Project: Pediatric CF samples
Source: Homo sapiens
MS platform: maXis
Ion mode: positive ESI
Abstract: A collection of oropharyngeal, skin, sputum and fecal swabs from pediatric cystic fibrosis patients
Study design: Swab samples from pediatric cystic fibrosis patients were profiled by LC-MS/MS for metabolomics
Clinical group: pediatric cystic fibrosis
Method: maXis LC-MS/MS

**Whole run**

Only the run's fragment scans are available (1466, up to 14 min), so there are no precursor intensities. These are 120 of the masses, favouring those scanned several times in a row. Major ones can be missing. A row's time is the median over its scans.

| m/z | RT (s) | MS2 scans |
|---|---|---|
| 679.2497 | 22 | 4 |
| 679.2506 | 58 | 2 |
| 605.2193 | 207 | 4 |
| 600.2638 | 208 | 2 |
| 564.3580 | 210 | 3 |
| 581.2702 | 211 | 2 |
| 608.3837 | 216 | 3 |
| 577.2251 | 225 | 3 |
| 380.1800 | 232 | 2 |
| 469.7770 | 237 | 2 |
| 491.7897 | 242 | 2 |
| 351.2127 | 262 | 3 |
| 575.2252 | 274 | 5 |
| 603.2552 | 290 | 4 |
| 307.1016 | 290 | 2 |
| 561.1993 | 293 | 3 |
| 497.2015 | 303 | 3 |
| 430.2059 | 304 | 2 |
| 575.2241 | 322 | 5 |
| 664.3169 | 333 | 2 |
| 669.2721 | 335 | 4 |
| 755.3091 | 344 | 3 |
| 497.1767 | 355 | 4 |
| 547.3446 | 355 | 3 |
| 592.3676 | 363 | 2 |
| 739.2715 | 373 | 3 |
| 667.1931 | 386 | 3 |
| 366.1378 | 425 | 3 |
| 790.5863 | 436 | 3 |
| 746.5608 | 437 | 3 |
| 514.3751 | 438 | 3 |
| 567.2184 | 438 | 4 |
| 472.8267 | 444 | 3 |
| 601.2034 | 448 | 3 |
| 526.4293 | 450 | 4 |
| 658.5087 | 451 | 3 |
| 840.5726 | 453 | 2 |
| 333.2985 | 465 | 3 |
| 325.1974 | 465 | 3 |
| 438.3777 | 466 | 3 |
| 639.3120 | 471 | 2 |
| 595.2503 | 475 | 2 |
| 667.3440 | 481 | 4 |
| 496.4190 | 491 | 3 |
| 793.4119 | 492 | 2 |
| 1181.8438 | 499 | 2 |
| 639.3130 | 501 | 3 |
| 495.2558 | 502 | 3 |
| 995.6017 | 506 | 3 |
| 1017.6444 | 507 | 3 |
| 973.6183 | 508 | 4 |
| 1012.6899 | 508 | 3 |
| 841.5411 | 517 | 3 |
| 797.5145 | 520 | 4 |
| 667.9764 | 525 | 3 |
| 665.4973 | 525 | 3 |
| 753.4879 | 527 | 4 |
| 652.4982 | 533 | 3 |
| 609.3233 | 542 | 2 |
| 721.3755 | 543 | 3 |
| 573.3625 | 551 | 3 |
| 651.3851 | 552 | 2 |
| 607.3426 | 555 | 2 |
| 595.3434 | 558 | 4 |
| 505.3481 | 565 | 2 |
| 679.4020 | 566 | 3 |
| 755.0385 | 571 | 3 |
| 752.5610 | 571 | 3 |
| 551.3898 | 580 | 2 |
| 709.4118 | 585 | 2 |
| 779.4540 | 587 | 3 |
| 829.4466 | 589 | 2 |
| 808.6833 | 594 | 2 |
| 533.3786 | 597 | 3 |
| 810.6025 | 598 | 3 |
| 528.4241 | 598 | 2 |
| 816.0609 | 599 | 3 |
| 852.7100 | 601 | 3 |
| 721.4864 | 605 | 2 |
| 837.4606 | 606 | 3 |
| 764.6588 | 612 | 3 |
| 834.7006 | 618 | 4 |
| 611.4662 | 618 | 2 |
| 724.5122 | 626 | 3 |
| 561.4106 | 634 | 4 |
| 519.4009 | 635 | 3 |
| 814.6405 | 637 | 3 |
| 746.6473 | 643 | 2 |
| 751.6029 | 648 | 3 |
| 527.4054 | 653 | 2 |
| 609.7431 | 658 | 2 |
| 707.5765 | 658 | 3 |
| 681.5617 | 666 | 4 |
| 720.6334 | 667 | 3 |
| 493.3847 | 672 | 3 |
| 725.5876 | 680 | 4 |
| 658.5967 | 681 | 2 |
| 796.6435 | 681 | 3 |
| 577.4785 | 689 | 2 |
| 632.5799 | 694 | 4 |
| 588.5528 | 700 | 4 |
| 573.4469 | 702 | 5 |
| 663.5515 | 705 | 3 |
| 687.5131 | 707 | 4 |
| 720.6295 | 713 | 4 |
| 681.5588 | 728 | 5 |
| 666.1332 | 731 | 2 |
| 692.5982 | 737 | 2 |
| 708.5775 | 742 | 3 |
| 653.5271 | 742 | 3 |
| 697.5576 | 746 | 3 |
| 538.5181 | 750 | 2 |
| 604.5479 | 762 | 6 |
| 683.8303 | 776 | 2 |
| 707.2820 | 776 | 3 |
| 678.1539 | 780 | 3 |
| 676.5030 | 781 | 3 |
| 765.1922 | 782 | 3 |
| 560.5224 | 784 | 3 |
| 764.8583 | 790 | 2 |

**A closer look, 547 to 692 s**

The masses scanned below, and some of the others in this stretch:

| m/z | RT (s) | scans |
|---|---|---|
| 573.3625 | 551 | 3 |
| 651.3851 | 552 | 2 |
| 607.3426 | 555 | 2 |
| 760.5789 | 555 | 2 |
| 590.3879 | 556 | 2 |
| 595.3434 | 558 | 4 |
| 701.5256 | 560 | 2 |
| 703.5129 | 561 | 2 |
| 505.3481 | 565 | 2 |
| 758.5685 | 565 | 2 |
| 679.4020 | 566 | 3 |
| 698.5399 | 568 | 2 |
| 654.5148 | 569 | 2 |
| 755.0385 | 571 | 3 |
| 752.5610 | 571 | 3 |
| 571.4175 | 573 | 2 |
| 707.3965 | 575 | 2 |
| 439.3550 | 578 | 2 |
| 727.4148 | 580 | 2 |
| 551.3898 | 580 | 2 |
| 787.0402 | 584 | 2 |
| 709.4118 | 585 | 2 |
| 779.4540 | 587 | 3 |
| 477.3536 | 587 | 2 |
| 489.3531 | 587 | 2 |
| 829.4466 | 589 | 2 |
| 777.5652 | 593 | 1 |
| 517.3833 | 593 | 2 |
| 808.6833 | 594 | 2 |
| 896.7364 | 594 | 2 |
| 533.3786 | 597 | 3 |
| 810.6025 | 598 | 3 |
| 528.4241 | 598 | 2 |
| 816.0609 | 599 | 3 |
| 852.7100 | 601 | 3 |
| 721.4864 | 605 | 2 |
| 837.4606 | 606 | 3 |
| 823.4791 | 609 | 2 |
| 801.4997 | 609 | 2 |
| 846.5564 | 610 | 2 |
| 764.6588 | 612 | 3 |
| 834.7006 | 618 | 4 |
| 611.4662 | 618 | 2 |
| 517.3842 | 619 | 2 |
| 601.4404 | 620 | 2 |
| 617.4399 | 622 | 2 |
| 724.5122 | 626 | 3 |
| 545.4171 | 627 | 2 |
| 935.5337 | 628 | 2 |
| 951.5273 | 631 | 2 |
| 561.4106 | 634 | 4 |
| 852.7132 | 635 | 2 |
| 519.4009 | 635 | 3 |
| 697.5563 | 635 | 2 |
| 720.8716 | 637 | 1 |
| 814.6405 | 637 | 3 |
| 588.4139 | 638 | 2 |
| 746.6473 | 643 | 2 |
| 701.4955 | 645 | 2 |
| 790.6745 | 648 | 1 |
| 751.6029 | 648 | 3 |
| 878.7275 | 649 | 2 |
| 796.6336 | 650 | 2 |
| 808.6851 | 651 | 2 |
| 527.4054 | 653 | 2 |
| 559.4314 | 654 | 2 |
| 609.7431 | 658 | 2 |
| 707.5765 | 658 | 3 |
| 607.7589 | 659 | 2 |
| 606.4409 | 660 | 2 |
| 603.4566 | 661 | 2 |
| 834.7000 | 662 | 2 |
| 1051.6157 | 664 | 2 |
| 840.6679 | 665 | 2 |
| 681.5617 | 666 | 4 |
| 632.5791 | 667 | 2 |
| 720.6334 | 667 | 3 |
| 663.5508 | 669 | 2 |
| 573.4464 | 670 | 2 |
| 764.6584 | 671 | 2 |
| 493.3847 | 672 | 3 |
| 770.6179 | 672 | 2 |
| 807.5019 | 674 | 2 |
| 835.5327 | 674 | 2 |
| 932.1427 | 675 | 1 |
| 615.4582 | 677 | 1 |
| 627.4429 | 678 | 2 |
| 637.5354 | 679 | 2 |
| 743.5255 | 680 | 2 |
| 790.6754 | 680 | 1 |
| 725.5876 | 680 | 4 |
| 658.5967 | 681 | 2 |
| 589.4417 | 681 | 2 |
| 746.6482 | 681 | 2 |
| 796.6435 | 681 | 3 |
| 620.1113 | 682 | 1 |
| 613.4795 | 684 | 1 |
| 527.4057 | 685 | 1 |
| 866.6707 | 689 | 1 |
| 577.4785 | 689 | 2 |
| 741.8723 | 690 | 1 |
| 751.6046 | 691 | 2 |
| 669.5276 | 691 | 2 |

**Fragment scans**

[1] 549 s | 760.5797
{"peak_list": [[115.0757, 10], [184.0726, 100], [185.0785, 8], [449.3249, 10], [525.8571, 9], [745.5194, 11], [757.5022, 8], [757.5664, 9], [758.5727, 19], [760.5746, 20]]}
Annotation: Lipid: PC 34:1 (C42H82NO8P, [M+H]+).
Peak formulas, by exact mass:
  760.5746 C42H83NO8P+ precursor
  184.0726 C5H15NO4P+
  115.0757 C6H11O2+

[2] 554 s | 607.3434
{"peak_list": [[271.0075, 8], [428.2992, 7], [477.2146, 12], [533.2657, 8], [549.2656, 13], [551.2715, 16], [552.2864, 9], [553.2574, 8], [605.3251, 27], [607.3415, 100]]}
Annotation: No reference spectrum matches. No confident formula.

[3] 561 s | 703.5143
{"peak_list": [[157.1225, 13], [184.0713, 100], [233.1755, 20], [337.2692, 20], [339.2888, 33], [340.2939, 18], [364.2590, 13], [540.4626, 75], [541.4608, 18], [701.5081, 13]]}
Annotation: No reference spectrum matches. No confident formula. Losses from the precursor: C6H10O5 to 541.4608. Small ions: 157.1225 C9H17O2+.

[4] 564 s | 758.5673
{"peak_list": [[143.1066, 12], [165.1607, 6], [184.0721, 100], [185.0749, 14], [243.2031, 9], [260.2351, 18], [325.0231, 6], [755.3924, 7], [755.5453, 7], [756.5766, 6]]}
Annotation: C42H81NO8P+; most likely C42H80NO8P as [M+H]+. No structure assigned. Confidence 1.00. Class: Glycerophospholipids.
Peak formulas, by exact mass:
  184.0721 C5H15NO4P+
  143.1066 C8H15O2+

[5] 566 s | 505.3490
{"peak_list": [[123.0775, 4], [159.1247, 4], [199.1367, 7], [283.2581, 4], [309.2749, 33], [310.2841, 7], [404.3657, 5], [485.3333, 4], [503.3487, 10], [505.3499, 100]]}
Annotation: Best ion formula, uncertain: C28H50NaO6+. A better scan would help confirm this. Confidence 0.75.
Peak formulas, by exact mass:
  505.3499 C28H50NaO6+ precursor
  404.3657 C27H48O2+•
  309.2749 C18H38NaO2+
  123.0775 C6H12NaO+

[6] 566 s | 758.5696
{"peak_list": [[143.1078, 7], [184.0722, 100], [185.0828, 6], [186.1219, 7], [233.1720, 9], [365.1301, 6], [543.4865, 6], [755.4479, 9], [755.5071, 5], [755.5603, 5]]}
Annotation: Lipid: PC 34:2 (C42H80NO8P, [M+H]+).
Peak formulas, by exact mass:
  543.4865 C33H68O3P+
  184.0722 C5H15NO4P+

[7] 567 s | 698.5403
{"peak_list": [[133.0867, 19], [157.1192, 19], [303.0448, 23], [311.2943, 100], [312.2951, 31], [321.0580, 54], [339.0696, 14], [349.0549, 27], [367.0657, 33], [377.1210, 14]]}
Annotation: C36H76NO11+; most likely C36H72O11 as [M+NH4]+. No structure assigned.

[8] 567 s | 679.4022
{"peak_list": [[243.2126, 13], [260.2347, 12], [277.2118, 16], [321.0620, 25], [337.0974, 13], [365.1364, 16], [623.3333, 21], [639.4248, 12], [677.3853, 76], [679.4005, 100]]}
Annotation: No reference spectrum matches. No confident formula.

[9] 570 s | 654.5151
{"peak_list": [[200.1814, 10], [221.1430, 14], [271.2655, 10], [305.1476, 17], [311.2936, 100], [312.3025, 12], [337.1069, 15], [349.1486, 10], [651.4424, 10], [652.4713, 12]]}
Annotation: Best ion formula, uncertain: C34H72NO10+. A better scan would help confirm this. Confidence 0.72.
Peak formulas, by exact mass:
  311.2936 C20H39O2+
Chance of each structure for C34H68O10 [M+NH4]+:
  CCCCCCCCCCCCCCCCCC(=O)OCCOCCOCCOCCOCCOCCOCCOCCO, p=0.24
  CC(C)CCCCCCCCCCCCCCC(=O)OCCOCCOCCOCCOCCOCCOCCOCCO, p=0.03
  none of these, p=0.73

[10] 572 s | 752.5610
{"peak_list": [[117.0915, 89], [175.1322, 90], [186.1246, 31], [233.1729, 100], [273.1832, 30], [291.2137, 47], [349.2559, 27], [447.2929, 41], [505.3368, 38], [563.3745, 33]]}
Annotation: Best ion formula, uncertain: C43H79NO7P+. A better scan would help confirm this. Confidence 0.69.
Peak formulas, by exact mass:
  563.3745 C32H54NO5P+•
  273.1832 C18H25O2+
  233.1729 C12H25O4+
  175.1322 C9H19O3+
  117.0915 C6H13O2+

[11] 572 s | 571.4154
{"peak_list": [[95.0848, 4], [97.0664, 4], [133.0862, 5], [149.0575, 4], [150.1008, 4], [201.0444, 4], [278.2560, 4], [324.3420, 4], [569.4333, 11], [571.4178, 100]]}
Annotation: Best ion formula, uncertain: C30H60NaO8+.

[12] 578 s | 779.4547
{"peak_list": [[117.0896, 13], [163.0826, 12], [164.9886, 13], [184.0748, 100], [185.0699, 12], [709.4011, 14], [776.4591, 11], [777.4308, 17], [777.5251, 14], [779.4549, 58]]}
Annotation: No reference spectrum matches. No confident formula.

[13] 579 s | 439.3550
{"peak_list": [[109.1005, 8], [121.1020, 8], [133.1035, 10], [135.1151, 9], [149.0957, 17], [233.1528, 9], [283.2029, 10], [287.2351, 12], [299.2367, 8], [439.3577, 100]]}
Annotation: Composition C30H47O2+; not identified further.

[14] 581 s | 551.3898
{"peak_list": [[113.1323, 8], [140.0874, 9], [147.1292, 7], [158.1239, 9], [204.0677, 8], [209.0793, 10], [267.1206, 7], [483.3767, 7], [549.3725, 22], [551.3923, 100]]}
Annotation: Best ion formula, uncertain: C30H56NaO7+. This ion alone may not settle the call.

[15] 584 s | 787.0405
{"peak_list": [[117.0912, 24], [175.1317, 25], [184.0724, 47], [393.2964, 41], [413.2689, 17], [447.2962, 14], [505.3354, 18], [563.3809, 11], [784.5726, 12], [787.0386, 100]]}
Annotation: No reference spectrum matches. No confident formula. Small ions: 117.0912 C6H13O2+.

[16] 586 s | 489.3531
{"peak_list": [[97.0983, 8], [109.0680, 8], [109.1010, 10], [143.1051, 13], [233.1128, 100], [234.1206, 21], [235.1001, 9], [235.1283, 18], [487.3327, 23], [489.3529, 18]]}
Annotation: Composition C28H50NaO5+; not identified further. A better scan would help confirm this.

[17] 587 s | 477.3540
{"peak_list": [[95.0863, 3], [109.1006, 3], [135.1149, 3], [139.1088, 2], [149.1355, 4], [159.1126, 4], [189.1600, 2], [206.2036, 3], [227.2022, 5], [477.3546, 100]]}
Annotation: Best ion formula, uncertain: C29H49O5+. A better scan would help confirm this.

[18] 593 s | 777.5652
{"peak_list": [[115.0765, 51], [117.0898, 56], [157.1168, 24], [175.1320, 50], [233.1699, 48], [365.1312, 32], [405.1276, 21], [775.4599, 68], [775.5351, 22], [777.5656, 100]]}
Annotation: Best ion formula, uncertain: C40H82NaO12+. This ion alone may not settle the call.

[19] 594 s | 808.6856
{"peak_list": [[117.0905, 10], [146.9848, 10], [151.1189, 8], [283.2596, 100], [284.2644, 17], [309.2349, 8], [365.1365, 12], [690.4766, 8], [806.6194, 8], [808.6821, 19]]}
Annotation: Best ion formula, uncertain: C45H94NO10+. A better scan would help confirm this. Some main peaks are unassigned, so the spectrum may be mixed.

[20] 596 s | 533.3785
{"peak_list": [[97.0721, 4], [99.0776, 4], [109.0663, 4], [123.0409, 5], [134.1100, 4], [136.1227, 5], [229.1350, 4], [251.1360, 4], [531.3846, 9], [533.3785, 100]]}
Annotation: Best ion formula, uncertain: C30H54NaO6+. This ion alone may not settle the call.

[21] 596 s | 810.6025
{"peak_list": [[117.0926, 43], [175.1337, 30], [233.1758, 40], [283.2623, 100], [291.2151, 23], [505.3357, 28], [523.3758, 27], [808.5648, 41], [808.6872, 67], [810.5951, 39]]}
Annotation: Best ion formula, uncertain: C46H85NO8P+. A better scan would help confirm this.

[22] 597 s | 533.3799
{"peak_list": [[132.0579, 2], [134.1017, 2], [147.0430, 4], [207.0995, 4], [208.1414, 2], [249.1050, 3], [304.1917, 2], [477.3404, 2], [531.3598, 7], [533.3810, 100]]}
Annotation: Best ion formula, uncertain: C30H54NaO6+. This ion alone may not settle the call.

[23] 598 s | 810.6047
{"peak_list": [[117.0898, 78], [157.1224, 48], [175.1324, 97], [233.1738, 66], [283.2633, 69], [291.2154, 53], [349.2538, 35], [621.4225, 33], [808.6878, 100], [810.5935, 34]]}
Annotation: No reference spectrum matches. No confident formula. Small ions: 157.1224 C9H17O2+.

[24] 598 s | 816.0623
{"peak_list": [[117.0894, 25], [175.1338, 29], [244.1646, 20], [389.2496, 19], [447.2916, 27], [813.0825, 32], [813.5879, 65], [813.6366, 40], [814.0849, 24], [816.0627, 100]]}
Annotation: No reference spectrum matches. No confident formula.

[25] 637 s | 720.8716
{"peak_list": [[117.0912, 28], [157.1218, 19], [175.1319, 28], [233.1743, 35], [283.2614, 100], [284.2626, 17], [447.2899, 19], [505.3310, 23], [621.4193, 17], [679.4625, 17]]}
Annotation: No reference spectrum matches. No confident formula. Small ions: 157.1218 C9H17O2+, 117.0912 C6H13O2+.

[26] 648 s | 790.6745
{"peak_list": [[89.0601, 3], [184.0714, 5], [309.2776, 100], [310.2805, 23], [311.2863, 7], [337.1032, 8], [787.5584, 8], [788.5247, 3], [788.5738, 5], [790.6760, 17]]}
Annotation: C45H92NO9+; most likely C45H88O9 as [M+NH4]+. No structure assigned. A better scan would help confirm this. Confidence 0.74.
Peak formulas, by exact mass:
  790.6760 C45H92NO9+ precursor
  309.2776 C20H37O2+
Chance of each structure for C45H88O9 [M+NH4]+:
  CCCCCCCCC=CCCCCCCCC(=O)OCCOCCOCCOCCOCCOCCOCCOCCCCCCCCCCCCC (in silico), p=0.15
  none of these, p=0.85

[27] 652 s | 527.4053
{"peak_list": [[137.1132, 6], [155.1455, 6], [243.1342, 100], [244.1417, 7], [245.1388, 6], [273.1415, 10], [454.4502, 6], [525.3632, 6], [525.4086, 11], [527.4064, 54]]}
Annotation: Best ion formula, uncertain: C32H56NaO4+. This ion alone may not settle the call. Confidence 0.83.
Peak formulas, by exact mass:
  527.4064 C32H56NaO4+ precursor
  243.1342 C14H20NaO2+

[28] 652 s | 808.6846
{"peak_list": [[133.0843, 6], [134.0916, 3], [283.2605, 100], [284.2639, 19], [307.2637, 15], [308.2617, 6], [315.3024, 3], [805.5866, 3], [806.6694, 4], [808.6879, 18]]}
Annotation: Best ion formula, uncertain: C45H94NO10+. A better scan would help confirm this.

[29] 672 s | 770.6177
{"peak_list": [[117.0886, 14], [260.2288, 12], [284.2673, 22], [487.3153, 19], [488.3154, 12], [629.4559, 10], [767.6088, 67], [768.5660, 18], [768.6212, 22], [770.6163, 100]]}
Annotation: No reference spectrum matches. No confident formula.

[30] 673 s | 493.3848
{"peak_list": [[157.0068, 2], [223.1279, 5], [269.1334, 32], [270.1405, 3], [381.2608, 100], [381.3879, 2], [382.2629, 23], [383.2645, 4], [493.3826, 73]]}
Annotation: C28H54NaO5+; most likely C28H54O5 as [M+Na]+. No structure assigned. A better scan would help confirm this. Confidence 0.89.
Peak formulas, by exact mass:
  493.3826 C28H54NaO5+ precursor
  381.2608 C20H38NaO5+

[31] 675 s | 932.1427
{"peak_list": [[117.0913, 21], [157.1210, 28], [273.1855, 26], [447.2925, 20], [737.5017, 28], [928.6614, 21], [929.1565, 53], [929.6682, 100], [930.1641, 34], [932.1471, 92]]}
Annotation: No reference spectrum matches. No confident formula. Small ions: 117.0913 C6H13O2+.

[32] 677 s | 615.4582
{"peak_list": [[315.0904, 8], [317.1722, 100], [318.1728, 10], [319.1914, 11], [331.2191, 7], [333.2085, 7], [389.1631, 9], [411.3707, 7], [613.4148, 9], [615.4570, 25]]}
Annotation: Best ion formula, uncertain: C36H64NaO6+. A better scan would help confirm this. Confidence 0.76.

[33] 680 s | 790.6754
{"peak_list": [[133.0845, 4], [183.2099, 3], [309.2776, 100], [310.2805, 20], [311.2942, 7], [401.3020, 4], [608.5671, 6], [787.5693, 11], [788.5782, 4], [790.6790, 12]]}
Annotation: C45H92NO9+; most likely C45H88O9 as [M+NH4]+. No structure assigned. Confidence 0.73.
Peak formulas, by exact mass:
  790.6790 C45H92NO9+ precursor
  311.2942 C20H39O2+
  309.2776 C20H37O2+
Chance of each structure for C45H88O9 [M+NH4]+:
  CCCCCCCCC=CCCCCCCCC(=O)OCCOCCOCCOCCOCCOCCOCCOCCCCCCCCCCCCC (in silico), p=0.20
  none of these, p=0.80

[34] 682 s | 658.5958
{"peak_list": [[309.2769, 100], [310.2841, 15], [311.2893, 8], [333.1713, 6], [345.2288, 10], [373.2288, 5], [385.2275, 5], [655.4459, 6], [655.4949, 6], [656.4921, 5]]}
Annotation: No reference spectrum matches. Candidate ion formulas, none certain: C39H80NO6+, score 0.72. The first would be C39H76O6 as [M+NH4]+.

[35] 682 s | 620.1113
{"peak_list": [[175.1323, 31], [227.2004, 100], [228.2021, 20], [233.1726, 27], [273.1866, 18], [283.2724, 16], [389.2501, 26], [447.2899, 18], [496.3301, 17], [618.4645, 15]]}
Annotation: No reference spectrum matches. No confident formula.

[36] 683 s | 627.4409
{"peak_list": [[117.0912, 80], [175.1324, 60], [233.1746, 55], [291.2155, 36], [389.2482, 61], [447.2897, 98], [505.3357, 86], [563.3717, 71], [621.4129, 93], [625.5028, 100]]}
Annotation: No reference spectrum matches. No confident formula. Small ions: 117.0912 C6H13O2+.

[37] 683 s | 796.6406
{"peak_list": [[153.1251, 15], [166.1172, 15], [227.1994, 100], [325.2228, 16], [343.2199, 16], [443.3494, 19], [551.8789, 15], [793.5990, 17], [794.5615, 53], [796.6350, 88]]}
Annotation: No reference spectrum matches. No confident formula.

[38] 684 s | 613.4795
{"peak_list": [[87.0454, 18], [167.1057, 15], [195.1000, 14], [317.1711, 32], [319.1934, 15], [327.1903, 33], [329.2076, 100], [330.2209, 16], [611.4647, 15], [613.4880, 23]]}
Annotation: Best ion formula, uncertain: C39H65O5+. A better scan would help confirm this. Some main peaks are unassigned, so the spectrum may be mixed.

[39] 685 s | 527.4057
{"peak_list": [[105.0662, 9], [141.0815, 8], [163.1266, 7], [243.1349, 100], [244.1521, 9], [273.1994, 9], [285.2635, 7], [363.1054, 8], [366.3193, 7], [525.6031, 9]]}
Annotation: Best ion formula, uncertain: C29H55N2O6+. A better scan would help confirm this.

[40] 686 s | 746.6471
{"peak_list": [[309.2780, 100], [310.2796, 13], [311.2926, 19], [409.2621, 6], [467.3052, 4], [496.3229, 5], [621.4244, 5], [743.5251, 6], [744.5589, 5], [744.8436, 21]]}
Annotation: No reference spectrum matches. Candidate ion formulas, none certain: C43H88NO8+, score 0.26.

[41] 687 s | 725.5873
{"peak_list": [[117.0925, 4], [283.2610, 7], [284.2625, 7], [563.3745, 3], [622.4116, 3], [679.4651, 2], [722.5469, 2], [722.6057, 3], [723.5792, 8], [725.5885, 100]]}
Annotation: Best ion formula, uncertain: C41H82NaO8+. This ion alone may not settle the call.

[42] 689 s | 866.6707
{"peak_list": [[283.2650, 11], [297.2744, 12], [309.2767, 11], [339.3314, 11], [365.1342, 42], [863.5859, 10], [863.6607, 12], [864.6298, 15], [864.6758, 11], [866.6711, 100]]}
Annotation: Best ion formula, uncertain: C48H93NNaO10+. This ion alone may not settle the call.

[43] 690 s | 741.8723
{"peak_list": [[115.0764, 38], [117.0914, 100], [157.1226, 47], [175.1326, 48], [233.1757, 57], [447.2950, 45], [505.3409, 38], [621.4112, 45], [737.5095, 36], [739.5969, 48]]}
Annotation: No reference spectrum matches. No confident formula. Small ions: 157.1226 C9H17O2+, 117.0914 C6H13O2+.

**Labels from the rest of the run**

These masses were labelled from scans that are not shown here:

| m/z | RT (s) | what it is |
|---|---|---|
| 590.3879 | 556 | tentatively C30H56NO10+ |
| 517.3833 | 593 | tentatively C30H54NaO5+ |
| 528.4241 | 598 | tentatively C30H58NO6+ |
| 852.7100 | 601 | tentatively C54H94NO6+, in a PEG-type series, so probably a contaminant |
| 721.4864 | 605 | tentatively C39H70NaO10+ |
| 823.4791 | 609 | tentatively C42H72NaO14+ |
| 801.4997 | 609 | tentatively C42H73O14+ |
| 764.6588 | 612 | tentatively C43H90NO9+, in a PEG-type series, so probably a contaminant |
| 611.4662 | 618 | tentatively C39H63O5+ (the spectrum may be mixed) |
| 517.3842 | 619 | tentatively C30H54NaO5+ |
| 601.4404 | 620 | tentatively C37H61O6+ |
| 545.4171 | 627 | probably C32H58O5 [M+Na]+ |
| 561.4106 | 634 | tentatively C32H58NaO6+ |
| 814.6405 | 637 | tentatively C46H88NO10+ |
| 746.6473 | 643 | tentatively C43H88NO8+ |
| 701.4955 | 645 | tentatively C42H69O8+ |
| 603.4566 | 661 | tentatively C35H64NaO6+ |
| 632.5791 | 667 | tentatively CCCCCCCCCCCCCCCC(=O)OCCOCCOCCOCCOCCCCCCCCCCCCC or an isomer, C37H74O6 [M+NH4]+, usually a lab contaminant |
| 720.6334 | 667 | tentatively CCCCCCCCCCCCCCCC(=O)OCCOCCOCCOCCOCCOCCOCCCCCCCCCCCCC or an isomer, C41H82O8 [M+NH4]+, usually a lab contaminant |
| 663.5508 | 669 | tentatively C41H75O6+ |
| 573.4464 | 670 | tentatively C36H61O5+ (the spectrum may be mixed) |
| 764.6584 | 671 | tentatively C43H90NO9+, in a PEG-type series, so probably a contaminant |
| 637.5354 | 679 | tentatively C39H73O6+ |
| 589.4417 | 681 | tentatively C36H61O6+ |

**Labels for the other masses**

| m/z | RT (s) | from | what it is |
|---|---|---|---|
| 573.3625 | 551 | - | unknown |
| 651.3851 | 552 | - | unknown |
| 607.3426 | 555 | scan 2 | unknown |
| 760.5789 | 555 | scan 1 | PC 34:1, C42H82NO8P [M+H]+ |
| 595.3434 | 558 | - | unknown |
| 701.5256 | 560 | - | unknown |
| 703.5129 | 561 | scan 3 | unknown |
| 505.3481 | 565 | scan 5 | tentatively C28H50NaO6+ |
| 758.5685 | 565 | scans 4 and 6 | PC 34:2, C42H80NO8P [M+H]+ |
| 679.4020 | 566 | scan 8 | unknown |
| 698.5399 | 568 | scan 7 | probably C36H72O11 [M+NH4]+ |
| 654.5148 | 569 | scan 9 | tentatively C34H72NO10+ |
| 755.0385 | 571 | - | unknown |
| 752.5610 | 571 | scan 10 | tentatively C43H79NO7P+ |
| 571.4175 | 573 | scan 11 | tentatively C30H60NaO8+ |
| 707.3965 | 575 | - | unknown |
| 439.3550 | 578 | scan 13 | probably C30H47O2+ |
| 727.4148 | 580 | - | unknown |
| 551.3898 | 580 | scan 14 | tentatively C30H56NaO7+ |
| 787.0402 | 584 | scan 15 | unknown |
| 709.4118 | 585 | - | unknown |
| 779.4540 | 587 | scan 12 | unknown |
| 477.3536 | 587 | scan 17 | tentatively C29H49O5+ |
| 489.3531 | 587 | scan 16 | probably C28H50NaO5+ |
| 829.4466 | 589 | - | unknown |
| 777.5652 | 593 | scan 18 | tentatively C40H82NaO12+ |
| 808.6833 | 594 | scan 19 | tentatively C45H94NO10+ (the spectrum may be mixed), in a PEG-type series, so probably a contaminant |
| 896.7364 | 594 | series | probably an ethoxylated polymer, in a series with steps of C2H4O |
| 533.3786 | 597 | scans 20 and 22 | tentatively C30H54NaO6+ |
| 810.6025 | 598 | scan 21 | tentatively C46H85NO8P+ |
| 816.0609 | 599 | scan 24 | unknown |
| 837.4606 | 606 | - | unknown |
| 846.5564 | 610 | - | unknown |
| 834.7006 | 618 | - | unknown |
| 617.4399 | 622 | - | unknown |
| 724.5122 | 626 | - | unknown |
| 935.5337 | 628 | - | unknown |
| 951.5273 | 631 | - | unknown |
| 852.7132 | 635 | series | probably an ethoxylated polymer, in a series with steps of C2H4O |
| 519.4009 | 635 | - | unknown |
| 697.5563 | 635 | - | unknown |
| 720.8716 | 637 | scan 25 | unknown |
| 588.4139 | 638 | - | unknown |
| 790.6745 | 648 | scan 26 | probably C45H88O9 [M+NH4]+ |
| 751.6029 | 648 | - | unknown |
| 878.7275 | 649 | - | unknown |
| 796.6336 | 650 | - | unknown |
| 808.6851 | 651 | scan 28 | tentatively C45H94NO10+, in a PEG-type series, so probably a contaminant |
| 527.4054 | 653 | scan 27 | tentatively C32H56NaO4+ |
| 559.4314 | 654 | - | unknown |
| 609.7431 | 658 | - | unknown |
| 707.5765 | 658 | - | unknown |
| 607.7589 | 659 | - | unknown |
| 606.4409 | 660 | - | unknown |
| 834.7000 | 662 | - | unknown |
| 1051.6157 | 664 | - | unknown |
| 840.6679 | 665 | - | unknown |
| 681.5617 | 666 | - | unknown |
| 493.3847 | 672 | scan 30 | probably C28H54O5 [M+Na]+ |
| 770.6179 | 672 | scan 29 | unknown |
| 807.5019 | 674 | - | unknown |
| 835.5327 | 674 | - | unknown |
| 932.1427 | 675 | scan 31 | unknown |
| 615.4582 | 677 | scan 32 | tentatively C36H64NaO6+ |
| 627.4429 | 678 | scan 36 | unknown |
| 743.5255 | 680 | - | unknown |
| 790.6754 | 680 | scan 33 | probably C45H88O9 [M+NH4]+ |
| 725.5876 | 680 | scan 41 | tentatively C41H82NaO8+ |
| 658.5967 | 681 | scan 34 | unknown |
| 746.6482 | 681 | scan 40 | unknown |
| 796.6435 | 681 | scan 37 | unknown |
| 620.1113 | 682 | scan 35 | unknown |
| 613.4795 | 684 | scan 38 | tentatively C39H65O5+ (the spectrum may be mixed) |
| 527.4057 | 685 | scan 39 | tentatively C29H55N2O6+ |
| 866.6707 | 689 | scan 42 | tentatively C48H93NNaO10+ |
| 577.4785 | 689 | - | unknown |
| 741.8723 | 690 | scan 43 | unknown |
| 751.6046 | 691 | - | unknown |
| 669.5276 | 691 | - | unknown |